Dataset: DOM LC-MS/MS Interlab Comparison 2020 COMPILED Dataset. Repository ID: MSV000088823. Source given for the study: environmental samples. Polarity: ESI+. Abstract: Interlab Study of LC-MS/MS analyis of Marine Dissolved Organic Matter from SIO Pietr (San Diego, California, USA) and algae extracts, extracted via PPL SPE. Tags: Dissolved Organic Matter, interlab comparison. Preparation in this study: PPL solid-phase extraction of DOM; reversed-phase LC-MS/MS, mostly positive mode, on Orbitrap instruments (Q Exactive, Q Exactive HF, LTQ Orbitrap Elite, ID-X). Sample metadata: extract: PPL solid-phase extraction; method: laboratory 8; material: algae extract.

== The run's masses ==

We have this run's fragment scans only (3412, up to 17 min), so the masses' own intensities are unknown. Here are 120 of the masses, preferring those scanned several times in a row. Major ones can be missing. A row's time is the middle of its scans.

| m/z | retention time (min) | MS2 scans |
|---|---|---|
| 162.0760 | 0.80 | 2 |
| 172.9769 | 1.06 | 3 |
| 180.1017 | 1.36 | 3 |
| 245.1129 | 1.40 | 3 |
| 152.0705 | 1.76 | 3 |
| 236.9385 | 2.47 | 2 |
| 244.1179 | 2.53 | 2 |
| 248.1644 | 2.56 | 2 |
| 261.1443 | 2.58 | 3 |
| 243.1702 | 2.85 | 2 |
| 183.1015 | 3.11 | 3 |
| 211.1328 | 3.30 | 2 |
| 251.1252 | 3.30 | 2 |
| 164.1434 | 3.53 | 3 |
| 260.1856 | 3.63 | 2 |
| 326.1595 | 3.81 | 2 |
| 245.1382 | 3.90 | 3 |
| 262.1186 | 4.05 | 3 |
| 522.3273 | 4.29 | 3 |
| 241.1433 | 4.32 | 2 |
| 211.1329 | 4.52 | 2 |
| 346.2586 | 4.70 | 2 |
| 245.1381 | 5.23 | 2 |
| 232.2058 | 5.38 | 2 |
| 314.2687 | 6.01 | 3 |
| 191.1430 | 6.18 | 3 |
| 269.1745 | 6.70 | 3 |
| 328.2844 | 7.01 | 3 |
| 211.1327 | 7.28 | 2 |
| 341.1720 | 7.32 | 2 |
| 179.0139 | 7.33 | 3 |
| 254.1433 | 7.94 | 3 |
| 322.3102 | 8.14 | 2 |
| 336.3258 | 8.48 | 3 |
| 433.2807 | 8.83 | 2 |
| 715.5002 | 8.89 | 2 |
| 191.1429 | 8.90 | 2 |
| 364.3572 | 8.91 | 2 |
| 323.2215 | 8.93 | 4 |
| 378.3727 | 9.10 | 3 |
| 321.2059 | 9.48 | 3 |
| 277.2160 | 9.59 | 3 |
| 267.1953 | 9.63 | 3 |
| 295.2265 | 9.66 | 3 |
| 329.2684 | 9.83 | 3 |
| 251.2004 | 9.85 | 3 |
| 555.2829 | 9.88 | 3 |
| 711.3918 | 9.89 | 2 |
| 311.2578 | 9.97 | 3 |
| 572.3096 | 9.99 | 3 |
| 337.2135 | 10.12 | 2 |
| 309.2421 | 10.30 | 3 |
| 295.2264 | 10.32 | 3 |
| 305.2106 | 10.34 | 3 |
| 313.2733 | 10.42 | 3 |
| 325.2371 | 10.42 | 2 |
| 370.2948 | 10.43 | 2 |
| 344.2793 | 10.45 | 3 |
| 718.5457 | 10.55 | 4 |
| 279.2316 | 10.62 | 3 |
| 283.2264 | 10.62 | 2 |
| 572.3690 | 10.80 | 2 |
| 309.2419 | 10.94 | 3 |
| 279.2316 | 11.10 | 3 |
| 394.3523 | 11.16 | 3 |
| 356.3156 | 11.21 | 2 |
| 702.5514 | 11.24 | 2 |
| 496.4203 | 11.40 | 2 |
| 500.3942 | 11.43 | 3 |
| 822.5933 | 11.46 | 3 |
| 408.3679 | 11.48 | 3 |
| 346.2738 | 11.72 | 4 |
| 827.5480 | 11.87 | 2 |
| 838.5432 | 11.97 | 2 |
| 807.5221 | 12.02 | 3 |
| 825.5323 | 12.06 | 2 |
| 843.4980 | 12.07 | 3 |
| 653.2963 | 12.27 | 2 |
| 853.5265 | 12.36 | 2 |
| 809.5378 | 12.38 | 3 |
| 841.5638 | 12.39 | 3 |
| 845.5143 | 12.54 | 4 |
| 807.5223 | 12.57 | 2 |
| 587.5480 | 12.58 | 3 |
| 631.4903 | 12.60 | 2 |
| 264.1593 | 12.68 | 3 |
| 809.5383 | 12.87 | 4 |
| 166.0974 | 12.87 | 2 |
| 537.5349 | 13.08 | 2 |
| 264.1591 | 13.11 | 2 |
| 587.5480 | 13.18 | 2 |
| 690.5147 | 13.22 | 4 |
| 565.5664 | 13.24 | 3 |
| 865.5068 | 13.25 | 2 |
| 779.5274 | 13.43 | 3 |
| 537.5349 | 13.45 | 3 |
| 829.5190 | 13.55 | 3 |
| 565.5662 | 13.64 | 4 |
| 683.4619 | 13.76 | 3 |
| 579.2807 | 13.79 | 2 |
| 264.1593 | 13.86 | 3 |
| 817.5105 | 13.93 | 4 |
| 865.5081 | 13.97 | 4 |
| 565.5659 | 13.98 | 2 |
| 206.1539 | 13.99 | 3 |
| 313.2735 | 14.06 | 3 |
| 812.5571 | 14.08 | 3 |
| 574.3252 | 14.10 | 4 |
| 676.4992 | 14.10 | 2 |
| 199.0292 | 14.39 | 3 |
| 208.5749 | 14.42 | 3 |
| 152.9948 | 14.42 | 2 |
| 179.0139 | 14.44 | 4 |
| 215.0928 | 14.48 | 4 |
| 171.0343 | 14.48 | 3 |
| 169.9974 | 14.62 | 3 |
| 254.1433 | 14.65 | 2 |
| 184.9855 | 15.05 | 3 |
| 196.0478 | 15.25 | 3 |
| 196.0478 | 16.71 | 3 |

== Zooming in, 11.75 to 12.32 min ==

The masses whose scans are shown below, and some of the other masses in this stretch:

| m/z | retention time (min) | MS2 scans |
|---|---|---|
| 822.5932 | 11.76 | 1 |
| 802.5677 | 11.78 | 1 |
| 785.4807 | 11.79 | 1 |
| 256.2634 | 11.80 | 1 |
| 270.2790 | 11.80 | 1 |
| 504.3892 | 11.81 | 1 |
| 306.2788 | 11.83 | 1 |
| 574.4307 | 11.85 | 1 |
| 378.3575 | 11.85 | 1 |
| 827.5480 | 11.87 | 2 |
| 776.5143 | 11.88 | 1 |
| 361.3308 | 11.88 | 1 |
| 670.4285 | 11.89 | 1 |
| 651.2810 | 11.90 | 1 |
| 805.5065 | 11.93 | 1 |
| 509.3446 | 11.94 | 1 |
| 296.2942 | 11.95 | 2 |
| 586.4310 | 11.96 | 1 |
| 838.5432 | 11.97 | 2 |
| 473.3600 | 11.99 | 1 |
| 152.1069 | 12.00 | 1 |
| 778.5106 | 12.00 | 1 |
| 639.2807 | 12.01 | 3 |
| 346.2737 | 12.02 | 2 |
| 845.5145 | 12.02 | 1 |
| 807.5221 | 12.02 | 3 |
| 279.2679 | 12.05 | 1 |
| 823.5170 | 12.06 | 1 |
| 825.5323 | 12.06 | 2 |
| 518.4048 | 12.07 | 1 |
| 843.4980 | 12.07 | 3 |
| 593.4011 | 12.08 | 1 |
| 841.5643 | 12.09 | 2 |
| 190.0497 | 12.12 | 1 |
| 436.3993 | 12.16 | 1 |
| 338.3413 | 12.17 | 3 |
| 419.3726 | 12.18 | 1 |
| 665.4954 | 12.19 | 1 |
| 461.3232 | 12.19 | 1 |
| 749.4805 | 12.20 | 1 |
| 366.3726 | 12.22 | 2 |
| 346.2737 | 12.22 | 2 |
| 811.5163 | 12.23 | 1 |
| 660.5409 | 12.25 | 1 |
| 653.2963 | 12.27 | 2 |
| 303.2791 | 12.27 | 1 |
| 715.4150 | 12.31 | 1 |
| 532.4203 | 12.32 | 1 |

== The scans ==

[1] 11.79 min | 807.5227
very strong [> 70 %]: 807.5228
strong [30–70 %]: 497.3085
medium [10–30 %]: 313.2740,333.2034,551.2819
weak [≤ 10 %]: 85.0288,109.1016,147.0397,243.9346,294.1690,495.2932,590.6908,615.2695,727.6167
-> Best ion formula, uncertain: C43H76NaO12+.
Assigned peaks:
  m/z 85.0288 C4H5O2+
  m/z 109.1016 C8H13+
  m/z 313.2740 C19H37O3+
  m/z 333.2034 C18H30NaO4+
  m/z 495.2932 C25H44NaO8+
  m/z 497.3085 C25H46NaO8+
  m/z 551.2819 C27H44NaO10+
  m/z 807.5228 precursor

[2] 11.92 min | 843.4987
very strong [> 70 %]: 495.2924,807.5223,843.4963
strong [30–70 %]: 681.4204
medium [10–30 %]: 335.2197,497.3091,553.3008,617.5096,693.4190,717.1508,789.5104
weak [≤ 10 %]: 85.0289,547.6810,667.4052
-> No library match. No confident formula. Small ions: 85.0289 C4H5O2+.

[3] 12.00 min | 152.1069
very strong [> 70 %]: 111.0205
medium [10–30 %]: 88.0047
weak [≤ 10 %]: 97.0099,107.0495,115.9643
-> Best ion formula, uncertain: C9H14NO+. Much of the strong signal is not assigned to this ion.

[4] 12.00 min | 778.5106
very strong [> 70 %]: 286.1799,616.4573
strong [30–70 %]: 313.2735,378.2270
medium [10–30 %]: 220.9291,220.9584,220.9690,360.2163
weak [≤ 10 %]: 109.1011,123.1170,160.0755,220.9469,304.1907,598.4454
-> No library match. No confident formula. Small ions: 160.0755 C10H10NO+, 123.1170 C9H15+, 109.1011 C8H13+.

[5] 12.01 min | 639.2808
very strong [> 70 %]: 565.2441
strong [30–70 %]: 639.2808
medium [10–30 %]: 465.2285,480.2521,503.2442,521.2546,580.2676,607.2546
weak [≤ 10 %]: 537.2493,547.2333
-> Best ion formula, uncertain: C36H39N4O7+.
Assigned peaks:
  m/z 537.2493 C32H33N4O4+
  m/z 547.2333 C33H31N4O4+
  m/z 565.2441 C33H33N4O5+
  m/z 580.2676 C34H36N4O5+•
  m/z 607.2546 C35H35N4O6+
  m/z 639.2808 precursor

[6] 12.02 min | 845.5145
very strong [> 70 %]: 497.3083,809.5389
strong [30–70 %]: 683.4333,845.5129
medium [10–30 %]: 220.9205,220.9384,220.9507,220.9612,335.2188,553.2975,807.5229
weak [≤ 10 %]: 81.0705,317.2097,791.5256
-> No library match. No confident formula. Mass differences fit HCl to 809.5389.

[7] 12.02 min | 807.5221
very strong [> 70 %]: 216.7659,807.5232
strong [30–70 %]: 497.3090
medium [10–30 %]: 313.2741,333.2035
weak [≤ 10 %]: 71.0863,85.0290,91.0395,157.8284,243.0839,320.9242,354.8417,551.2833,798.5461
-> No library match. No confident formula. Small ions: 91.0395 C3H7O3+, 85.0290 C4H5O2+.

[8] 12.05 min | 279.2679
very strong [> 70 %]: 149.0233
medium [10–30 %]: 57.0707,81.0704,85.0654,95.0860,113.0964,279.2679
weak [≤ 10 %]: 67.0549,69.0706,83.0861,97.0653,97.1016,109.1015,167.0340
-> Ion formula C19H35O+; adduct and structure open. This scan alone may not settle the call.

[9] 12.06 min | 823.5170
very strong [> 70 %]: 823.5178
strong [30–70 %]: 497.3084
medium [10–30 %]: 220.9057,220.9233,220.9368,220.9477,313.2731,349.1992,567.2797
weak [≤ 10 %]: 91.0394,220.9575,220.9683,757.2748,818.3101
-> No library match. No confident formula. Small ions: 91.0394 C3H7O3+.

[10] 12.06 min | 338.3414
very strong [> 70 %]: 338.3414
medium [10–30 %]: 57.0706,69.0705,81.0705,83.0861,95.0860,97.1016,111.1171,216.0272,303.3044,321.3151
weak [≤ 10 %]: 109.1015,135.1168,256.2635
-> A weak lead: FA 22:1 amide, C22H43NO, [M+H]+.
Assigned peaks:
  m/z 57.0706 C4H9+
  m/z 69.0705 C5H9+
  m/z 81.0705 C6H9+
  m/z 83.0861 C6H11+
  m/z 95.0860 C7H11+
  m/z 97.1016 C7H13+
  m/z 109.1015 C8H13+
  m/z 111.1171 C8H15+
  m/z 135.1168 C10H15+
  m/z 256.2635 C16H34NO+
  m/z 303.3044 C22H39+
  m/z 321.3151 C22H41O+
  m/z 338.3414 precursor

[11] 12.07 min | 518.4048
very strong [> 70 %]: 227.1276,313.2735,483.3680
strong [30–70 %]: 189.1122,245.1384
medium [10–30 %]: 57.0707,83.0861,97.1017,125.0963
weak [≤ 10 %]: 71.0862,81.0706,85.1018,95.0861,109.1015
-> Best ion formula, uncertain: C28H56NO7+.
Assigned peaks:
  m/z 57.0707 C4H9+
  m/z 71.0862 C5H11+
  m/z 81.0706 C6H9+
  m/z 83.0861 C6H11+
  m/z 85.1018 C6H13+
  m/z 95.0861 C7H11+
  m/z 97.1017 C7H13+
  m/z 109.1015 C8H13+
  m/z 125.0963 C8H13O+
  m/z 189.1122 C9H17O4+
  m/z 227.1276 C12H19O4+
  m/z 245.1384 C12H21O5+
  m/z 313.2735 C19H37O3+
  m/z 483.3680 C28H51O6+

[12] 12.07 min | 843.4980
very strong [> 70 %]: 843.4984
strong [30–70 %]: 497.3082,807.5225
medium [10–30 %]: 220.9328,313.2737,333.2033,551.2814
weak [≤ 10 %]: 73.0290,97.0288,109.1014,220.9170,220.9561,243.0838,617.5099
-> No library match. No confident formula. Mass differences fit HCl to 807.5225. Small ions: 109.1014 C8H13+, 97.0288 C5H5O2+.

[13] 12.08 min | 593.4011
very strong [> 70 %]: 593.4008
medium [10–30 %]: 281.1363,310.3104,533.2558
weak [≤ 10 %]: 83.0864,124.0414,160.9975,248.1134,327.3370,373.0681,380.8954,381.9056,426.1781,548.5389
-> Best ion formula, uncertain: C32H58NaO8+. This ion alone may not settle the call.

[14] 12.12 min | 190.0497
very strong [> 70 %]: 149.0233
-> Best ion formula, uncertain: C10H8NO3+.
Assigned peaks:
  m/z 149.0233 C8H5O3+

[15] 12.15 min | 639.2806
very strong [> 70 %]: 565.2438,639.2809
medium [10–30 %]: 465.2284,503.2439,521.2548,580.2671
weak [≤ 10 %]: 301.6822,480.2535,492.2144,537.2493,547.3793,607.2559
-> Best ion formula, uncertain: C36H39N4O7+.
Assigned peaks:
  m/z 480.2535 C32H34NO3+
  m/z 492.2144 C27H30N3O6+
  m/z 537.2493 C32H33N4O4+
  m/z 565.2438 C33H33N4O5+
  m/z 607.2559 C35H35N4O6+
  m/z 639.2809 precursor

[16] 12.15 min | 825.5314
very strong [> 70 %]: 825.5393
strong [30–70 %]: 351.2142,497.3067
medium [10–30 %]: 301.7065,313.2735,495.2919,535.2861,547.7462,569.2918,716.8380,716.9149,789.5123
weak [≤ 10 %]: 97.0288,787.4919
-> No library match. No confident formula. Mass differences fit 2 H2O to 789.5123. Small ions: 97.0288 C5H5O2+.

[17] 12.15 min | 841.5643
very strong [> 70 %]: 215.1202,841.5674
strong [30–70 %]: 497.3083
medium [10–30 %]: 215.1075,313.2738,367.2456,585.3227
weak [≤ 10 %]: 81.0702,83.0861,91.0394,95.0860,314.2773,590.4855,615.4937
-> Best ion formula, uncertain: C44H82NaO13+. This scan alone may not settle the call.

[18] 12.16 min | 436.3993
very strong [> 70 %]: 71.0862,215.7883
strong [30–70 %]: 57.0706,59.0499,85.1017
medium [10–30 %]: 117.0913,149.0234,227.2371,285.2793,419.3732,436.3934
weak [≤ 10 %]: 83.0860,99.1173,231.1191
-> Ion formula C24H54NO5+; adduct and structure open. Likely class: Organooxygen compounds.
Assigned peaks:
  m/z 57.0706 C4H9+
  m/z 59.0499 C3H7O+
  m/z 71.0862 C5H11+
  m/z 83.0860 C6H11+
  m/z 85.1017 C6H13+
  m/z 99.1173 C7H15+
  m/z 117.0913 C6H13O2+
  m/z 227.2371 C15H31O+
  m/z 419.3732 C24H51O5+

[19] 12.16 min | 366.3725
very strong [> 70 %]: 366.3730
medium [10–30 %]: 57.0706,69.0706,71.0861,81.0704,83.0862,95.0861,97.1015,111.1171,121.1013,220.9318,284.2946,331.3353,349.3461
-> A weak lead: FA 24:1 amide, C24H47NO, [M+H]+.
Assigned peaks:
  m/z 57.0706 C4H9+
  m/z 69.0706 C5H9+
  m/z 71.0861 C5H11+
  m/z 81.0704 C6H9+
  m/z 83.0862 C6H11+
  m/z 95.0861 C7H11+
  m/z 97.1015 C7H13+
  m/z 111.1171 C8H15+
  m/z 121.1013 C9H13+
  m/z 284.2946 C18H38NO+
  m/z 349.3461 C24H45O+
  m/z 366.3730 precursor

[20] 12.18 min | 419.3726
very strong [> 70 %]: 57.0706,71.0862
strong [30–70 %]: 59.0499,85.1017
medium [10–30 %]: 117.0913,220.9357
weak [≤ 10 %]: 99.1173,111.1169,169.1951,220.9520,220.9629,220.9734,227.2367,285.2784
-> [M+H]+ of C24H50O5; a weak lead is CCCCCCCCCCCCOCC(C)OCC(C)OCC(C)OCC(C)O or something close to it. Likely class: Organooxygen compounds.
Assigned peaks:
  m/z 57.0706 C4H9+
  m/z 59.0499 C3H7O+
  m/z 71.0862 C5H11+
  m/z 85.1017 C6H13+
  m/z 99.1173 C7H15+
  m/z 111.1169 C8H15+
  m/z 117.0913 C6H13O2+
  m/z 169.1951 C12H25+
  m/z 227.2367 C15H31O+
  m/z 285.2784 C18H37O2+
Ranked candidates for C24H50O5 [M+H]+:
  CCCCCCCCCCCCOCC(C)OCC(C)OCC(C)OCC(C)O, p=0.33
  2-[2-[2-(2-dodecoxypropoxy)propoxy]propoxy]propan-1-ol, CCCCCCCCCCCCOC(C)COC(C)COC(C)COC(C)CO, p=0.20
  not listed, p=0.47

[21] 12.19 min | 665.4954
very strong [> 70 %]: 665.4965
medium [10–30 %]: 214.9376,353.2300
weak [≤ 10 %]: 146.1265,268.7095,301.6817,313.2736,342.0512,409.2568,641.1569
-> Best ion formula, uncertain: C37H70NaO8+. This scan alone may not settle the call.

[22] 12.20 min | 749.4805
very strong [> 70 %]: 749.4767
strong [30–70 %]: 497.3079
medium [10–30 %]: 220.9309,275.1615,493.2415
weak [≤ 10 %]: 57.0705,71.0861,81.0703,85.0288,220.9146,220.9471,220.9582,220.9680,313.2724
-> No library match. No confident formula. Small ions: 85.0288 C4H5O2+, 81.0703 C6H9+, 71.0861 C5H11+.

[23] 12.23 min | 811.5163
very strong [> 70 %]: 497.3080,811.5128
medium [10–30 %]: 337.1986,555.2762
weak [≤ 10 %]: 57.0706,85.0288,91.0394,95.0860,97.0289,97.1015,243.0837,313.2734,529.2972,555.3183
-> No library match. No confident formula. Small ions: 97.1015 C7H13+, 97.0289 C5H5O2+, 95.0860 C7H11+, 91.0394 C3H7O3+, 85.0288 C4H5O2+.

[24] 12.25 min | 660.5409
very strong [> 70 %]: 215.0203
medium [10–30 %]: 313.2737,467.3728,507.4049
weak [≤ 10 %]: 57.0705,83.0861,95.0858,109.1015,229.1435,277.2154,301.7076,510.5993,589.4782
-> Ion formula C37H74NO8+; adduct and structure open. This scan alone may not settle the call.

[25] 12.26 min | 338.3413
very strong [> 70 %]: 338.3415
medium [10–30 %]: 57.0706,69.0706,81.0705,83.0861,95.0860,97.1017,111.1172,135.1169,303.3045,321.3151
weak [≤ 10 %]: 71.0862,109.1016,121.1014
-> Ion C22H44NO+, likely [M+H]+ of C22H43NO; structure open. Likely class: Fatty Acyls.
Assigned peaks:
  m/z 57.0706 C4H9+
  m/z 69.0706 C5H9+
  m/z 71.0862 C5H11+
  m/z 81.0705 C6H9+
  m/z 83.0861 C6H11+
  m/z 95.0860 C7H11+
  m/z 97.1017 C7H13+
  m/z 109.1016 C8H13+
  m/z 111.1172 C8H15+
  m/z 121.1014 C9H13+
  m/z 135.1169 C10H15+
  m/z 303.3045 C22H39+
  m/z 321.3151 C22H41O+
  m/z 338.3415 precursor

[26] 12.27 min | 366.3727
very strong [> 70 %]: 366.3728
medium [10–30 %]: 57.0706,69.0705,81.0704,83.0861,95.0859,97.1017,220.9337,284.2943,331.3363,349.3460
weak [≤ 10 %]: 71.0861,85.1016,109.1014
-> Ion formula C24H48NO+; adduct and structure open. Likely class: Fatty Acyls.
Assigned peaks:
  m/z 57.0706 C4H9+
  m/z 69.0705 C5H9+
  m/z 71.0861 C5H11+
  m/z 81.0704 C6H9+
  m/z 83.0861 C6H11+
  m/z 85.1016 C6H13+
  m/z 95.0859 C7H11+
  m/z 97.1017 C7H13+
  m/z 109.1014 C8H13+
  m/z 284.2943 C18H38NO+
  m/z 331.3363 C24H43+
  m/z 366.3728 precursor

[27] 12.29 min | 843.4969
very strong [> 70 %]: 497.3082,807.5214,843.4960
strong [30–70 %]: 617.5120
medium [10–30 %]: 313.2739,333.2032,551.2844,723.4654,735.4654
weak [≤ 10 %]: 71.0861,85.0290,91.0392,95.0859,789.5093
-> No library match. No confident formula. Mass differences fit HCl to 807.5214. Small ions: 95.0859 C7H11+, 91.0392 C3H7O3+, 85.0290 C4H5O2+, 71.0861 C5H11+.

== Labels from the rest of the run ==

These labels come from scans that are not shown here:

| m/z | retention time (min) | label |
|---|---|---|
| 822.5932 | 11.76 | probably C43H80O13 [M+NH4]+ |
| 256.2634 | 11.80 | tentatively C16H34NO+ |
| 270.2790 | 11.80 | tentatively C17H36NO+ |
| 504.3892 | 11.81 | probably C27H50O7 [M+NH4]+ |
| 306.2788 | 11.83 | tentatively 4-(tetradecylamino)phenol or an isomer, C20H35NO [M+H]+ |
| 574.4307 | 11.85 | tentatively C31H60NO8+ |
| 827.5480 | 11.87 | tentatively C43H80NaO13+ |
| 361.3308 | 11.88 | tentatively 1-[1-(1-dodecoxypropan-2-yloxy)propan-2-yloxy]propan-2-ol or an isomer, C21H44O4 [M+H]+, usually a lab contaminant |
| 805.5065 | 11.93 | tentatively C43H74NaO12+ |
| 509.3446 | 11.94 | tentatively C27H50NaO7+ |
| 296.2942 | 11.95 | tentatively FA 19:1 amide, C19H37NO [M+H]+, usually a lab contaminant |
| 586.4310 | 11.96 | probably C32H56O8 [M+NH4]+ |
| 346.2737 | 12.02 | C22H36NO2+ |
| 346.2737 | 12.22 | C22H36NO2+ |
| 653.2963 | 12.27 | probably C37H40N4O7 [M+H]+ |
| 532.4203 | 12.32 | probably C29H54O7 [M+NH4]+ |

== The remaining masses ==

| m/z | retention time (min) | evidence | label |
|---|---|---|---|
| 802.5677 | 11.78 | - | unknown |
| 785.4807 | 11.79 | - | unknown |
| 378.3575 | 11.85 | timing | probably [M+NH4]+ of the molecule that gives 361.3308 (C21H44O4), usually a lab contaminant |
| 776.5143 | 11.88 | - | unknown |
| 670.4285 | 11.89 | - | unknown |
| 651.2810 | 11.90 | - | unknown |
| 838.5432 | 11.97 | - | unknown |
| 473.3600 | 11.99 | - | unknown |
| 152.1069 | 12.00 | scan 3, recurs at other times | tentatively C9H14NO+ (the spectrum may be mixed) (perhaps background, or a peak's tail) |
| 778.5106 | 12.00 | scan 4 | unknown |
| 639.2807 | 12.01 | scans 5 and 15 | tentatively C36H39N4O7+ |
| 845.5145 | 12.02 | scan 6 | unknown |
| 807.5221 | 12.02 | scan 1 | tentatively C43H76NaO12+ |
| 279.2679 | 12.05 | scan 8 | probably C19H35O+ |
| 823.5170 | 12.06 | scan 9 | unknown |
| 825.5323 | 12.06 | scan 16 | unknown |
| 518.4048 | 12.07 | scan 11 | tentatively C28H56NO7+ |
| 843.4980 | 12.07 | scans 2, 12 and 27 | unknown |
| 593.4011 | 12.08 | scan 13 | tentatively C32H58NaO8+ |
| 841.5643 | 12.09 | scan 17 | tentatively C44H82NaO13+ |
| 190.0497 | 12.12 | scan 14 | tentatively C10H8NO3+ |
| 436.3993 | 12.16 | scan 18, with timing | probably [M+NH4]+ of the molecule that gives 419.3726 (tentatively CCCCCCCCCCCCOCC(C)OCC(C)OCC(C)OCC(C)O or an isomer), usually a lab contaminant |
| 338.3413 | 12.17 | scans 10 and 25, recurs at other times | tentatively FA 22:1 amide, C22H43NO [M+H]+, usually a lab contaminant (perhaps background, or a peak's tail) |
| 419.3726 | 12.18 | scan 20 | tentatively CCCCCCCCCCCCOCC(C)OCC(C)OCC(C)OCC(C)O or an isomer, C24H50O5 [M+H]+, usually a lab contaminant |
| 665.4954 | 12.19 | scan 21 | tentatively C37H70NaO8+ |
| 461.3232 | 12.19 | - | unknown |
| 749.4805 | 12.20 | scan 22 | unknown |
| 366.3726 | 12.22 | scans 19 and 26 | tentatively FA 24:1 amide, C24H47NO [M+H]+, usually a lab contaminant |
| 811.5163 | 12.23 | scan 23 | unknown |
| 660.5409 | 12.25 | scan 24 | probably C37H74NO8+ |
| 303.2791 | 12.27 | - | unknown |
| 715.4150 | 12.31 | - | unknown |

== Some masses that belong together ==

- At 11.88 min, 2 masses probably come from one molecule, tentatively 1-[1-(1-dodecoxypropan-2-yloxy)propan-2-yloxy]propan-2-ol or an isomer (C21H44O4), usually a lab contaminant: 361.3308 [M+H]+ and 378.3575 [M+NH4]+.
- At 12.18 min, 2 masses probably come from one molecule, tentatively CCCCCCCCCCCCOCC(C)OCC(C)OCC(C)OCC(C)O or an isomer (C24H50O5), usually a lab contaminant: 419.3726 [M+H]+ and 436.3993 [M+NH4]+.